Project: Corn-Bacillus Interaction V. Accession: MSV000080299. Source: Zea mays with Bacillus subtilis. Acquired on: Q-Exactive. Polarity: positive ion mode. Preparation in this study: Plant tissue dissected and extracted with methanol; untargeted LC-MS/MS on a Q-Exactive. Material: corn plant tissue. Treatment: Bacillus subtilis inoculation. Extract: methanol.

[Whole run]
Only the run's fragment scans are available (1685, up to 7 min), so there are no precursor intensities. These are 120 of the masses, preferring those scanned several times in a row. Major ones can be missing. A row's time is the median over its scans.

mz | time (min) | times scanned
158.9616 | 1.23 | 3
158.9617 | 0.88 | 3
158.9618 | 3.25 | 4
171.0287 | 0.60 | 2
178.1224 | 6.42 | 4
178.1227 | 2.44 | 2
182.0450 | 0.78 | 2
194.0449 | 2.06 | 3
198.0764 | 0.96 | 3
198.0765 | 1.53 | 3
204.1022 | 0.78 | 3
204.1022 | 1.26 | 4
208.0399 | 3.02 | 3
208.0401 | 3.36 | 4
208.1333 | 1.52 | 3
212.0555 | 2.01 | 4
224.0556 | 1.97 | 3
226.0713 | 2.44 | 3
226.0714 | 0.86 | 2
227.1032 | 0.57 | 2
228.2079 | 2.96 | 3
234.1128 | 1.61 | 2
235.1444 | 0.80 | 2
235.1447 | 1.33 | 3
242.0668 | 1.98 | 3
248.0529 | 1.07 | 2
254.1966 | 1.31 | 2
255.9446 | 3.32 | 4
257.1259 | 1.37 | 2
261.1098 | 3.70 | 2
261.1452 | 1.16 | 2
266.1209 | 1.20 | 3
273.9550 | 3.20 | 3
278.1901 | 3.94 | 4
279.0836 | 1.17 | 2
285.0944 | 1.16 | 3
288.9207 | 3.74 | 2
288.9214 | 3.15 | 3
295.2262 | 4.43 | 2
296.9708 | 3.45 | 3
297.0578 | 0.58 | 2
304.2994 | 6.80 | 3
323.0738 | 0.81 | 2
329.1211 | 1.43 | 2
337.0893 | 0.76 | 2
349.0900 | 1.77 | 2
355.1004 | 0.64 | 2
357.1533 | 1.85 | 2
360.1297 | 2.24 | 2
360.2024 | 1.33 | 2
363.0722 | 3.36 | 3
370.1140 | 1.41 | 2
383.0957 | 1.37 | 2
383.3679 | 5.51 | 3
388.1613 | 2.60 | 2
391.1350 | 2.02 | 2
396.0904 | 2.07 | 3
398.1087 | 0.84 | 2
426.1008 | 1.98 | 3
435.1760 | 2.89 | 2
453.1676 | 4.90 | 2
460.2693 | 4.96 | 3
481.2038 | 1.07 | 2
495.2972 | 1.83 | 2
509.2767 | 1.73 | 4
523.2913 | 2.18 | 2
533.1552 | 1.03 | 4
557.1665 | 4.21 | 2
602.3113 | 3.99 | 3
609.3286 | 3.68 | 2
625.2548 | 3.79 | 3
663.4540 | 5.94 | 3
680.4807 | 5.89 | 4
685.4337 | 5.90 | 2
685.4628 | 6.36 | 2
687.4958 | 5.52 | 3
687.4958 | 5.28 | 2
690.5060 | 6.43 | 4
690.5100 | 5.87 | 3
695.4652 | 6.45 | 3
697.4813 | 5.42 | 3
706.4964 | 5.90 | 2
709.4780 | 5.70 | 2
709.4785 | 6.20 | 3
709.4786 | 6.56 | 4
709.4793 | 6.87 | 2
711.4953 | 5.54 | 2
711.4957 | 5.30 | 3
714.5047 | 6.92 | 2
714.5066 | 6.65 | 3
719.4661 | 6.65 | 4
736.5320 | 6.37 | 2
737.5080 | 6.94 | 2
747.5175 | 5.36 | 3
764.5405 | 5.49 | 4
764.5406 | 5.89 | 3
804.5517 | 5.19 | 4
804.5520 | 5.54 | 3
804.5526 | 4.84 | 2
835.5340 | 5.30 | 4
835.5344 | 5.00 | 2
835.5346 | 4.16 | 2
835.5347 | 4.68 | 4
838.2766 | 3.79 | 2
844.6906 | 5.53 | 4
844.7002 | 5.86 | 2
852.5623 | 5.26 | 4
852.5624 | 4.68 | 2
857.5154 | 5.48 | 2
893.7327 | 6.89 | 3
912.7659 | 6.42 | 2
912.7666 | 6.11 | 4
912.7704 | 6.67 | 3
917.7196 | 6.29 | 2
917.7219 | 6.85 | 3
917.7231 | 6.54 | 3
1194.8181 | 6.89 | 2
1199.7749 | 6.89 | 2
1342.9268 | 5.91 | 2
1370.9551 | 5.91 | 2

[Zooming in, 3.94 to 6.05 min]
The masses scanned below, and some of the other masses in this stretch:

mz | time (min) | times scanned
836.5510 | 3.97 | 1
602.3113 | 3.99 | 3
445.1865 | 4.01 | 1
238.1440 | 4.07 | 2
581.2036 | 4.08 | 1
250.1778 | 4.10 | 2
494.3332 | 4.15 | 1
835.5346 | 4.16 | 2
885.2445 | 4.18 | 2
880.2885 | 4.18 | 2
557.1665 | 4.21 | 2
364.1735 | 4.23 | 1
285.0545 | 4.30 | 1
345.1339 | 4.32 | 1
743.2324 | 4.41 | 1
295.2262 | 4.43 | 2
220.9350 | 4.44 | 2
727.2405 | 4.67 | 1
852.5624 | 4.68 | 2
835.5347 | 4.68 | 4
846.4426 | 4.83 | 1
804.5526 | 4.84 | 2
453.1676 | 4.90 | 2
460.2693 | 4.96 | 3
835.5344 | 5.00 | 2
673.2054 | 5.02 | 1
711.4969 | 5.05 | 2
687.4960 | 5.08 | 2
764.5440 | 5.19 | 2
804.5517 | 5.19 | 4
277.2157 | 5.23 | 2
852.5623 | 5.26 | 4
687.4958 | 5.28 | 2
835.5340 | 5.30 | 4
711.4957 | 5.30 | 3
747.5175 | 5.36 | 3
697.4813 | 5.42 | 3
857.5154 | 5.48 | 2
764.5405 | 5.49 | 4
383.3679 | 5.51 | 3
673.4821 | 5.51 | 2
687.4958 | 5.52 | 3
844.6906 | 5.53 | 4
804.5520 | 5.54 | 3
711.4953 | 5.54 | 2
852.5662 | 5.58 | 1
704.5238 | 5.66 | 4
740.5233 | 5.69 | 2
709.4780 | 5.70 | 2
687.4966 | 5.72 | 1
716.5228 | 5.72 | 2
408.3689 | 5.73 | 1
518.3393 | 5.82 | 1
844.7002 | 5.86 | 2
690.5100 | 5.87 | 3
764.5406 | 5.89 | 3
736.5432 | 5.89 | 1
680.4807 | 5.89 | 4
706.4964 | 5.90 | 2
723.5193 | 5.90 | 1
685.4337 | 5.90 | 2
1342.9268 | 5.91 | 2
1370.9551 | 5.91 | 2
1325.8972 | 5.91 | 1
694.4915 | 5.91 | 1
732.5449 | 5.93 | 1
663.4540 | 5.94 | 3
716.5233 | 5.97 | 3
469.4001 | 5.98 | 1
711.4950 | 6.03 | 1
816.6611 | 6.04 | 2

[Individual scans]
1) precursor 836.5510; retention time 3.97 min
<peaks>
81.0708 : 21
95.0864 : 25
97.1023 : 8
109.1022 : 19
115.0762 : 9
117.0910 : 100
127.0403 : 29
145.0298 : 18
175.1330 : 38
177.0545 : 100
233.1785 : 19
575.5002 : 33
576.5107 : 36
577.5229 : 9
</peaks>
By mass alone: 115.0762 C6H11O2+, 109.1022 C8H13+, 97.1023 C7H13+, 95.0864 C7H11+, 81.0708 C6H9+.

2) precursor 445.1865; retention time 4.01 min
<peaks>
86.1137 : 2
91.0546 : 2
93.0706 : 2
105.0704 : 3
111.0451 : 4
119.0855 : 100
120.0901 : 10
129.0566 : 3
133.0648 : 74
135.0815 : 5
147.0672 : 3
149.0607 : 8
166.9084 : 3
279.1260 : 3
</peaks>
Ion C24H29O8+, likely [M+H]+ of C24H28O8; structure open. (p = 0.75)

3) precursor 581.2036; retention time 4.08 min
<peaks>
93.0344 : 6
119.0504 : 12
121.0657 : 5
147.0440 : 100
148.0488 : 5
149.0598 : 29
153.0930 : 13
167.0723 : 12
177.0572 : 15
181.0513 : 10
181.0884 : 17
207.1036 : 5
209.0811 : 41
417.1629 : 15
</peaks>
Ion formula probably C31H33O11+. (p = 0.51)

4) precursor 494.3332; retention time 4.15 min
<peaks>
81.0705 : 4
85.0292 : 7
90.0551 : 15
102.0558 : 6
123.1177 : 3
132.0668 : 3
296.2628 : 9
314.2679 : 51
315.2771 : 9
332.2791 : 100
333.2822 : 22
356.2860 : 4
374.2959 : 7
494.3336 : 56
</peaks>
Neutral losses: C6H10O5 to 332.2791, C6H12O6 to 314.2679. Peaks explained: 332.2791 C18H38NO4+, 314.2679 C18H36NO3+. Ion C24H48NO9+, likely [M+H]+ of C24H47NO9; structure open. (p = 0.86)

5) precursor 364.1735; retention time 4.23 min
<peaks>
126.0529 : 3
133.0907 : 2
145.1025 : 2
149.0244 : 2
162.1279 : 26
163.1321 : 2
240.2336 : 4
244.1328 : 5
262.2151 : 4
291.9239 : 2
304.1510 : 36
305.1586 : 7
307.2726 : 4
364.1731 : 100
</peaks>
Neutral losses: C2H4O2 to 304.1510. Assigned ions: 304.1510 C15H23NNaO4+, 244.1328 C15H18NO2+, 162.1279 C11H16N+. Ion C17H27NNaO6+, likely [M+Na]+ of C17H27NO6; structure open. (p = 0.70)

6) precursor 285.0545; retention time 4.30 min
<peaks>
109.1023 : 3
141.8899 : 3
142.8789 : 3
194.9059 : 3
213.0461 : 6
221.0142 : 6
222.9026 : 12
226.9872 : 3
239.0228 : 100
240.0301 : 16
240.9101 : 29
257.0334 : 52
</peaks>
Reads as metal adduct ion. (p = 0.52)

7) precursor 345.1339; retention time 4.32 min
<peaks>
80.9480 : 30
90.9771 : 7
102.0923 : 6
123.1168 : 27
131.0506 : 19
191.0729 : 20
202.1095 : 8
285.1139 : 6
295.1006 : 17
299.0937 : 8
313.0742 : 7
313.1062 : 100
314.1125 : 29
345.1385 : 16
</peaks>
Neutral losses: CH4O to 313.1062. Ion formula C19H21O6+; adduct and structure open. This scan alone may not settle the call. (p = 0.96)

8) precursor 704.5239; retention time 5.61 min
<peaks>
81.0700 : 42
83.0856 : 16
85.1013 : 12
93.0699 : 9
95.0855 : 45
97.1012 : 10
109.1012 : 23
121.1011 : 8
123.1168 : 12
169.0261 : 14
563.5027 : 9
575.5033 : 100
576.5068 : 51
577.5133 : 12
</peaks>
Assigned product ions: 575.5033 C37H67O4+, 169.0261 C4H10O5P+, 109.1012 C8H13+, 95.0855 C7H11+, 83.0856 C6H11+, 81.0700 C6H9+. Ion formula C38H75NO8P+; adduct and structure open. (p = 1.00)

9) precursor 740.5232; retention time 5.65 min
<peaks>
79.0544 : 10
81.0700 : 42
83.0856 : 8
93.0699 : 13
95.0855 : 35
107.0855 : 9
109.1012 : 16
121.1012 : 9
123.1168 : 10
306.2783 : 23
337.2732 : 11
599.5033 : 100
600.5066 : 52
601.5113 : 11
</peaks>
Assigned product ions: 599.5033 C39H67O4+, 95.0855 C7H11+, 81.0700 C6H9+. Lipid: PE 36:4 (C41H74NO8P, [M+H]+).

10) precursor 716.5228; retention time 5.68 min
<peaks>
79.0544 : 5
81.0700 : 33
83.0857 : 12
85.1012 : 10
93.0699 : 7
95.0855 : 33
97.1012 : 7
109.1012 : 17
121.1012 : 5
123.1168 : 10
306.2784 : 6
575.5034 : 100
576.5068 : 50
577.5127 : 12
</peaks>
Fragment formulas: 575.5034 C37H67O4+, 109.1012 C8H13+, 95.0855 C7H11+, 85.1012 C6H13+, 83.0857 C6H11+, 81.0700 C6H9+. [M+H]+ of PE 34:2, C39H74NO8P (rule-based lipid annotation).

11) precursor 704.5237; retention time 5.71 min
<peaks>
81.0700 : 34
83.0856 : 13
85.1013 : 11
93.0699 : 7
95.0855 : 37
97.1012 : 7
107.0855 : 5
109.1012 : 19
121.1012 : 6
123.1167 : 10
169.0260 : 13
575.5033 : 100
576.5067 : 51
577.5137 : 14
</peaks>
Fragments: 575.5033 C37H67O4+, 109.1012 C8H13+, 95.0855 C7H11+, 81.0700 C6H9+. Ion formula C38H75NO8P+; adduct and structure open. (p = 0.97)

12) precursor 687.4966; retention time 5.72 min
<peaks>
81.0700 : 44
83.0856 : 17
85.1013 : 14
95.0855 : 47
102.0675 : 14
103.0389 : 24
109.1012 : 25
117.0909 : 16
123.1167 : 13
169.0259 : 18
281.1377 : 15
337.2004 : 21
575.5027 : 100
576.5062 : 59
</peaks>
Ion C38H72O8P+, likely [M+H]+ of C38H71O8P; structure open. (p = 0.94)

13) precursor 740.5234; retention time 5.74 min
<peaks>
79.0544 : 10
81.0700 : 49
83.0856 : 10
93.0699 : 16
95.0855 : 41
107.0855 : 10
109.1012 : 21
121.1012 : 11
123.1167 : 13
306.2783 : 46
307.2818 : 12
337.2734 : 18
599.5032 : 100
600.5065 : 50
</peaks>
Peaks explained: 599.5032 C39H67O4+, 306.2783 C20H36NO+, 95.0855 C7H11+, 81.0700 C6H9+. [M+H]+ of PE 36:4, C41H74NO8P (rule-based lipid annotation). Only the total of carbons and double bonds is known.

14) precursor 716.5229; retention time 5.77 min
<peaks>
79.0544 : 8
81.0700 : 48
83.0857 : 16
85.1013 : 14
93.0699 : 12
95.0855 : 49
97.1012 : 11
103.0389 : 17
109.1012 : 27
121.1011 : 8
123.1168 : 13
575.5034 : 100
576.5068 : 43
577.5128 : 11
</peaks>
Assigned ions: 575.5034 C37H67O4+, 95.0855 C7H11+. Fragments are those of a phosphatidylethanolamine. Mass fits PE 34:2, C39H74NO8P, as [M+H]+.

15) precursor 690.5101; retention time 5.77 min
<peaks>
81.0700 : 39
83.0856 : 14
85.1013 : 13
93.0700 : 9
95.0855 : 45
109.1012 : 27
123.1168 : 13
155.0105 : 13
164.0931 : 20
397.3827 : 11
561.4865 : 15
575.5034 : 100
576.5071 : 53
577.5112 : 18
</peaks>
Peaks explained: 561.4865 C36H65O4+, 109.1012 C8H13+, 95.0855 C7H11+, 85.1013 C6H13+, 83.0856 C6H11+, 81.0700 C6H9+. Ion formula C37H73NO8P+; adduct and structure open. (p = 0.96)

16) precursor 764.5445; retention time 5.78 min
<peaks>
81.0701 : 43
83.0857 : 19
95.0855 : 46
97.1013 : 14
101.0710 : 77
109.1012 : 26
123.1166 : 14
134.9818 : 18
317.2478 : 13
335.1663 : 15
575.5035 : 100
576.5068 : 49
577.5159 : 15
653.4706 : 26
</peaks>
Fragment formulas: 577.5159 C37H69O4+, 575.5035 C37H67O4+, 109.1012 C8H13+, 95.0855 C7H11+, 83.0857 C6H11+, 81.0701 C6H9+. Lipid: PG 34:2 (C40H75O10P, [M+NH4]+).

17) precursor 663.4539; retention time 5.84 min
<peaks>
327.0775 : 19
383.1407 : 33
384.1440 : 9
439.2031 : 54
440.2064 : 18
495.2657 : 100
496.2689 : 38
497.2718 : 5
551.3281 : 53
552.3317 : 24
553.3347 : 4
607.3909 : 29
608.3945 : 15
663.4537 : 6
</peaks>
Peaks explained: 607.3909 C38H56O4P+, 551.3281 C34H48O4P+, 495.2657 C30H40O4P+, 439.2031 C26H32O4P+, 383.1407 C22H24O4P+, 327.0775 C18H16O4P+. Tris(2,4-di-tert-butylphenyl)phosphate, C42H63O4P, [M+H]+, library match (level 2). SMILES CC(C)(C)c1ccc(OP(=O)(Oc2ccc(C(C)(C)C)cc2C(C)(C)C)Oc2ccc(C(C)(C)C)cc2C(C)(C)C)c(C(C)(C)C)c1

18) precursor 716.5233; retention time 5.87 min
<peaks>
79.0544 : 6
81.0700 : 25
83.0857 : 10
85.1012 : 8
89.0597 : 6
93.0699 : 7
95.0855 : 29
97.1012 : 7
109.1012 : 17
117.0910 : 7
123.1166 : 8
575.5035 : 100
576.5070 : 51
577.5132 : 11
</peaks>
Fragment formulas: 575.5035 C37H67O4+, 95.0855 C7H11+. phosphatidylethanolamine; PE 34:2; C39H74NO8P; [M+H]+.

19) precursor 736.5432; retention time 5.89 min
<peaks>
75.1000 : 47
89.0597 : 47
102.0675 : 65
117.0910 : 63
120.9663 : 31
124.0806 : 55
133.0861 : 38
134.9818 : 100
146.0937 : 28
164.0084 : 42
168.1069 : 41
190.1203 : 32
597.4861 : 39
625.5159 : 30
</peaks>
By mass alone: 89.0597 C4H9O2+. Commonly read as 89.0597 (polyethylene glycol unit), though other structures fit.

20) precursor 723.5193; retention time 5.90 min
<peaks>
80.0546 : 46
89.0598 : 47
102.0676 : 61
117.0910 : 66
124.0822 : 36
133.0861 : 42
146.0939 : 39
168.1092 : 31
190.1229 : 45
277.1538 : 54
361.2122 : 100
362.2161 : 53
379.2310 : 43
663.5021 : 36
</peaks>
By mass alone: 89.0598 C4H9O2+. Commonly read as 89.0598 (polyethylene glycol unit), though other structures fit.

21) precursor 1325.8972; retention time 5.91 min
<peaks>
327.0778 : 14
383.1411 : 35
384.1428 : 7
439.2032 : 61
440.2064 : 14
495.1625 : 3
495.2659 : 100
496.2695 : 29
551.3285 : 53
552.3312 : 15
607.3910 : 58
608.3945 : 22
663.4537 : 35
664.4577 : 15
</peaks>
Elutes with scan 17, and together they fit one molecule, C42H63O4P, as [M+H]+ there and [2M+H]+ here. That would make the ion C84H127O8P2+.

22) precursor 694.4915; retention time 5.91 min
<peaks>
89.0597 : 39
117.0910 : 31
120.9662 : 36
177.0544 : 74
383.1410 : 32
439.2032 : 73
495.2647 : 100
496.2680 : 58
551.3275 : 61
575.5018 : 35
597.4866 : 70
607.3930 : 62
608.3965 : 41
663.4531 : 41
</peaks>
By mass alone: 89.0597 C4H9O2+. Commonly read as 89.0597 (polyethylene glycol unit), though other structures fit.

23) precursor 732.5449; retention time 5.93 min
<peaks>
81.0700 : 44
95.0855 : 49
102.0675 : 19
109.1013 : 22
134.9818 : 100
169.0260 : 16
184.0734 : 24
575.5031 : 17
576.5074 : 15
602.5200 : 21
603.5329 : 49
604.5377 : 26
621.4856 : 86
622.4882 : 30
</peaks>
By mass alone: 109.1013 C8H13+, 95.0855 C7H11+, 81.0700 C6H9+.

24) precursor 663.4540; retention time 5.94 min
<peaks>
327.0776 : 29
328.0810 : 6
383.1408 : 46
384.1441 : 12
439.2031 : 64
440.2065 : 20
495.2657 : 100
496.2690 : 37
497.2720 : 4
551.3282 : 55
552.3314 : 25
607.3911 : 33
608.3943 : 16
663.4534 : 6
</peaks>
[M+H]+ of Tris(2,4-di-tert-butylphenyl)phosphate (C42H63O4P); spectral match. CC(C)(C)c1ccc(OP(=O)(Oc2ccc(C(C)(C)C)cc2C(C)(C)C)Oc2ccc(C(C)(C)C)cc2C(C)(C)C)c(C(C)(C)C)c1

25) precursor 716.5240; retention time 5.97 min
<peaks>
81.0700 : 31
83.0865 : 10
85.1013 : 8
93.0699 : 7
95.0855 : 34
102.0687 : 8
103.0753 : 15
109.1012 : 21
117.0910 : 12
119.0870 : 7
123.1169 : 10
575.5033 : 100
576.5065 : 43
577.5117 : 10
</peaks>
Assigned ions: 575.5033 C37H67O4+, 95.0855 C7H11+, 81.0700 C6H9+. phosphatidylethanolamine; PE 34:2; C39H74NO8P; [M+H]+.

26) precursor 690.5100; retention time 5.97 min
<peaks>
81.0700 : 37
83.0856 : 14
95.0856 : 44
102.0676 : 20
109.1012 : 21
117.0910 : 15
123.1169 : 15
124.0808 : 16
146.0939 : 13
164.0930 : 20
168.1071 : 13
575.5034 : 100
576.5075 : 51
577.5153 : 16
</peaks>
Ion formula C37H73NO8P+; adduct and structure open. (p = 0.96)

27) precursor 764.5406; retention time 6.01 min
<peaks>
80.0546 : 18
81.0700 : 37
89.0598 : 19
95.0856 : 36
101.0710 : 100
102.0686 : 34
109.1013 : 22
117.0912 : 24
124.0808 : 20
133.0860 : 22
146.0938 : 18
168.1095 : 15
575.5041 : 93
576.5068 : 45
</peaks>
Fragments: 575.5041 C37H67O4+, 95.0856 C7H11+, 81.0700 C6H9+. [M+NH4]+ of PG 34:2, C40H75O10P (rule-based lipid annotation).

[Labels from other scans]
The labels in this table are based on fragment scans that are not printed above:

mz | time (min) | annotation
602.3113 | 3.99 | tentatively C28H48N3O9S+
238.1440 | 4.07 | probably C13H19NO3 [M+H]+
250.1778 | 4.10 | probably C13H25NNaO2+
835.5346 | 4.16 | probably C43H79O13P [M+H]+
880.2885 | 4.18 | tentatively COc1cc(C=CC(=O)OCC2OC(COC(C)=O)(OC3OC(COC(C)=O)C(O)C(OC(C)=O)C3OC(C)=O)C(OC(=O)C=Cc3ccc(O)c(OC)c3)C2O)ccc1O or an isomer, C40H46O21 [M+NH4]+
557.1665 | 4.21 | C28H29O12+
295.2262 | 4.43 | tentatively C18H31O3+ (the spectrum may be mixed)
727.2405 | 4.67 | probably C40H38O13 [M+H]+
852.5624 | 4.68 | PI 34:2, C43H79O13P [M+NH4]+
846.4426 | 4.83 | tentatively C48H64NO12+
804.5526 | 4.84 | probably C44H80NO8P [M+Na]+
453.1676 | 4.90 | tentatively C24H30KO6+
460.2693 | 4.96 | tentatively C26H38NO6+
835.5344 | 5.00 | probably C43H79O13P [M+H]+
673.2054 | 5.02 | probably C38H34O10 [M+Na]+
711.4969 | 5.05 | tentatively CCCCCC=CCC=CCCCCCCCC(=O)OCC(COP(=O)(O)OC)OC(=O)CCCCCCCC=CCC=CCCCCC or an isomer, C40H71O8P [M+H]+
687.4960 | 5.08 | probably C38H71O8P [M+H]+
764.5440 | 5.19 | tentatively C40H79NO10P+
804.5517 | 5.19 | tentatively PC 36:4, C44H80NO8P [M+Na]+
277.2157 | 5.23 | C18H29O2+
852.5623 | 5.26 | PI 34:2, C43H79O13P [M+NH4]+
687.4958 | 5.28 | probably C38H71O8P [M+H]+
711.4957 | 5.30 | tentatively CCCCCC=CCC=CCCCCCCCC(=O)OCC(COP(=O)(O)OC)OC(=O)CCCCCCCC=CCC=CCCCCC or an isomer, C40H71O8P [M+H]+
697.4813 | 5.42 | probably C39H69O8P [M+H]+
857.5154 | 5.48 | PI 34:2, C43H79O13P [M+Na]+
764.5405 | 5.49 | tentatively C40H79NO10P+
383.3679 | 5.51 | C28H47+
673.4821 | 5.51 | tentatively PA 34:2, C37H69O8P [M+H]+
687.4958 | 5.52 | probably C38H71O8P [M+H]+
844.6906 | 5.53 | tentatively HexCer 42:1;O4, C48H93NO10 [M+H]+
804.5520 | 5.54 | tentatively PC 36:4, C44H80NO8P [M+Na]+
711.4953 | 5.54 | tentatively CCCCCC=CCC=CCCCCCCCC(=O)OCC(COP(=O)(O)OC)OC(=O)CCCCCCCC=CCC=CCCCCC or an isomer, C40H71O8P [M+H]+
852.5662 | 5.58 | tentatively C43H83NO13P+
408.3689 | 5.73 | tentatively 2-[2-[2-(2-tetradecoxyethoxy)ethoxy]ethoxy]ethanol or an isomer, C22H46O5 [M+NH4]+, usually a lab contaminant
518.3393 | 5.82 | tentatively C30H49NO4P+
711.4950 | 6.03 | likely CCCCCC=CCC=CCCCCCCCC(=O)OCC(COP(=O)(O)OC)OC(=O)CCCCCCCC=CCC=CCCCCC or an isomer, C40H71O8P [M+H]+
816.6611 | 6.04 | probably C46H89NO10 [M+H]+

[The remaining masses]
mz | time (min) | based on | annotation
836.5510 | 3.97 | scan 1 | no label
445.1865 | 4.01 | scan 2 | probably C24H28O8 [M+H]+
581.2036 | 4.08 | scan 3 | tentatively C31H33O11+
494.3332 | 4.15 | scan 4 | probably C24H47NO9 [M+H]+
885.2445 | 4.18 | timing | probably [M+Na]+ of the molecule that gives 880.2885 (C40H46O21)
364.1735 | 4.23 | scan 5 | probably C17H27NO6 [M+Na]+
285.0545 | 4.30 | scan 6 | probably a metal adduct ion
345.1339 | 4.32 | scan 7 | probably C19H21O6+
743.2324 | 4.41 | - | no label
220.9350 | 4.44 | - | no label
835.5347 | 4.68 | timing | probably [M+H]+ of the molecule that gives 852.5624 (PI 34:2)
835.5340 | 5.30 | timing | probably [M+H]+ of the molecule that gives 852.5623 (PI 34:2)
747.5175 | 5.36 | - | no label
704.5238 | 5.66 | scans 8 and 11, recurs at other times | C38H75NO8P+ (perhaps background, or a peak's tail)
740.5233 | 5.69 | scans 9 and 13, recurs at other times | PE 36:4, C41H74NO8P [M+H]+ (perhaps background, or a peak's tail)
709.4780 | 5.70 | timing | probably [M+Na]+ of the molecule that gives 687.4966 (C38H71O8P)
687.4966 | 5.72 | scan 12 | probably C38H71O8P [M+H]+
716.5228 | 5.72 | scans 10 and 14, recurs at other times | PE 34:2, C39H74NO8P [M+H]+ (perhaps background, or a peak's tail)
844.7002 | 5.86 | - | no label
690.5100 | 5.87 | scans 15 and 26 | C37H73NO8P+
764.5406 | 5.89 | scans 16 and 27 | PG 34:2 or its isomer BMP, C40H75O10P [M+NH4]+
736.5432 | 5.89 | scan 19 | no label
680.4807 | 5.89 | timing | probably [M+NH4]+ of the molecule that gives 663.4540 (putatively Tris(2,4-di-tert-butylphenyl)phosphate), usually a lab contaminant
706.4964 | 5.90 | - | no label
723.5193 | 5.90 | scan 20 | no label
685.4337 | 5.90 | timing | probably [M+Na]+ of the molecule that gives 663.4540 (putatively Tris(2,4-di-tert-butylphenyl)phosphate), usually a lab contaminant
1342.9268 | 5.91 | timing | probably [2M+NH4]+ of the molecule that gives 663.4540 (putatively Tris(2,4-di-tert-butylphenyl)phosphate), usually a lab contaminant
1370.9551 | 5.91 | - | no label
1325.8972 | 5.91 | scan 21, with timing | probably [2M+H]+ of the molecule that gives 663.4540 (putatively Tris(2,4-di-tert-butylphenyl)phosphate), usually a lab contaminant
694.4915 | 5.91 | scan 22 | no label
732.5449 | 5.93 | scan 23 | no label
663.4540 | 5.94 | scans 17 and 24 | putatively Tris(2,4-di-tert-butylphenyl)phosphate, C42H63O4P [M+H]+, usually a lab contaminant
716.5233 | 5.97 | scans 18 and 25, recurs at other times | PE 34:2, C39H74NO8P [M+H]+ (perhaps background, or a peak's tail)
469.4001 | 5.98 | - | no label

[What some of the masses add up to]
- At 4.18 min, 2 masses probably come from one molecule, tentatively COc1cc(C=CC(=O)OCC2OC(COC(C)=O)(OC3OC(COC(C)=O)C(O)C(OC(C)=O)C3OC(C)=O)C(OC(=O)C=Cc3ccc(O)c(OC)c3)C2O)ccc1O or an isomer (C40H46O21): 880.2885 [M+NH4]+ and 885.2445 [M+Na]+.
- At 4.68 min, 2 masses probably come from one molecule, PI 34:2 (C43H79O13P): 852.5624 [M+NH4]+ and 835.5347 [M+H]+.
- At 5.26 min, 2 masses probably come from one molecule, PI 34:2 (C43H79O13P): 852.5623 [M+NH4]+ and 835.5340 [M+H]+.
- At 5.72 min, 2 masses probably come from one molecule, C38H71O8P: 687.4966 [M+H]+ and 709.4780 [M+Na]+.
- At 5.94 min, 5 masses probably come from one molecule, putatively Tris(2,4-di-tert-butylphenyl)phosphate (C42H63O4P), usually a lab contaminant: 663.4540 [M+H]+, 685.4337 [M+Na]+, 680.4807 [M+NH4]+, 1325.8972 [2M+H]+ and 1342.9268 [2M+NH4]+.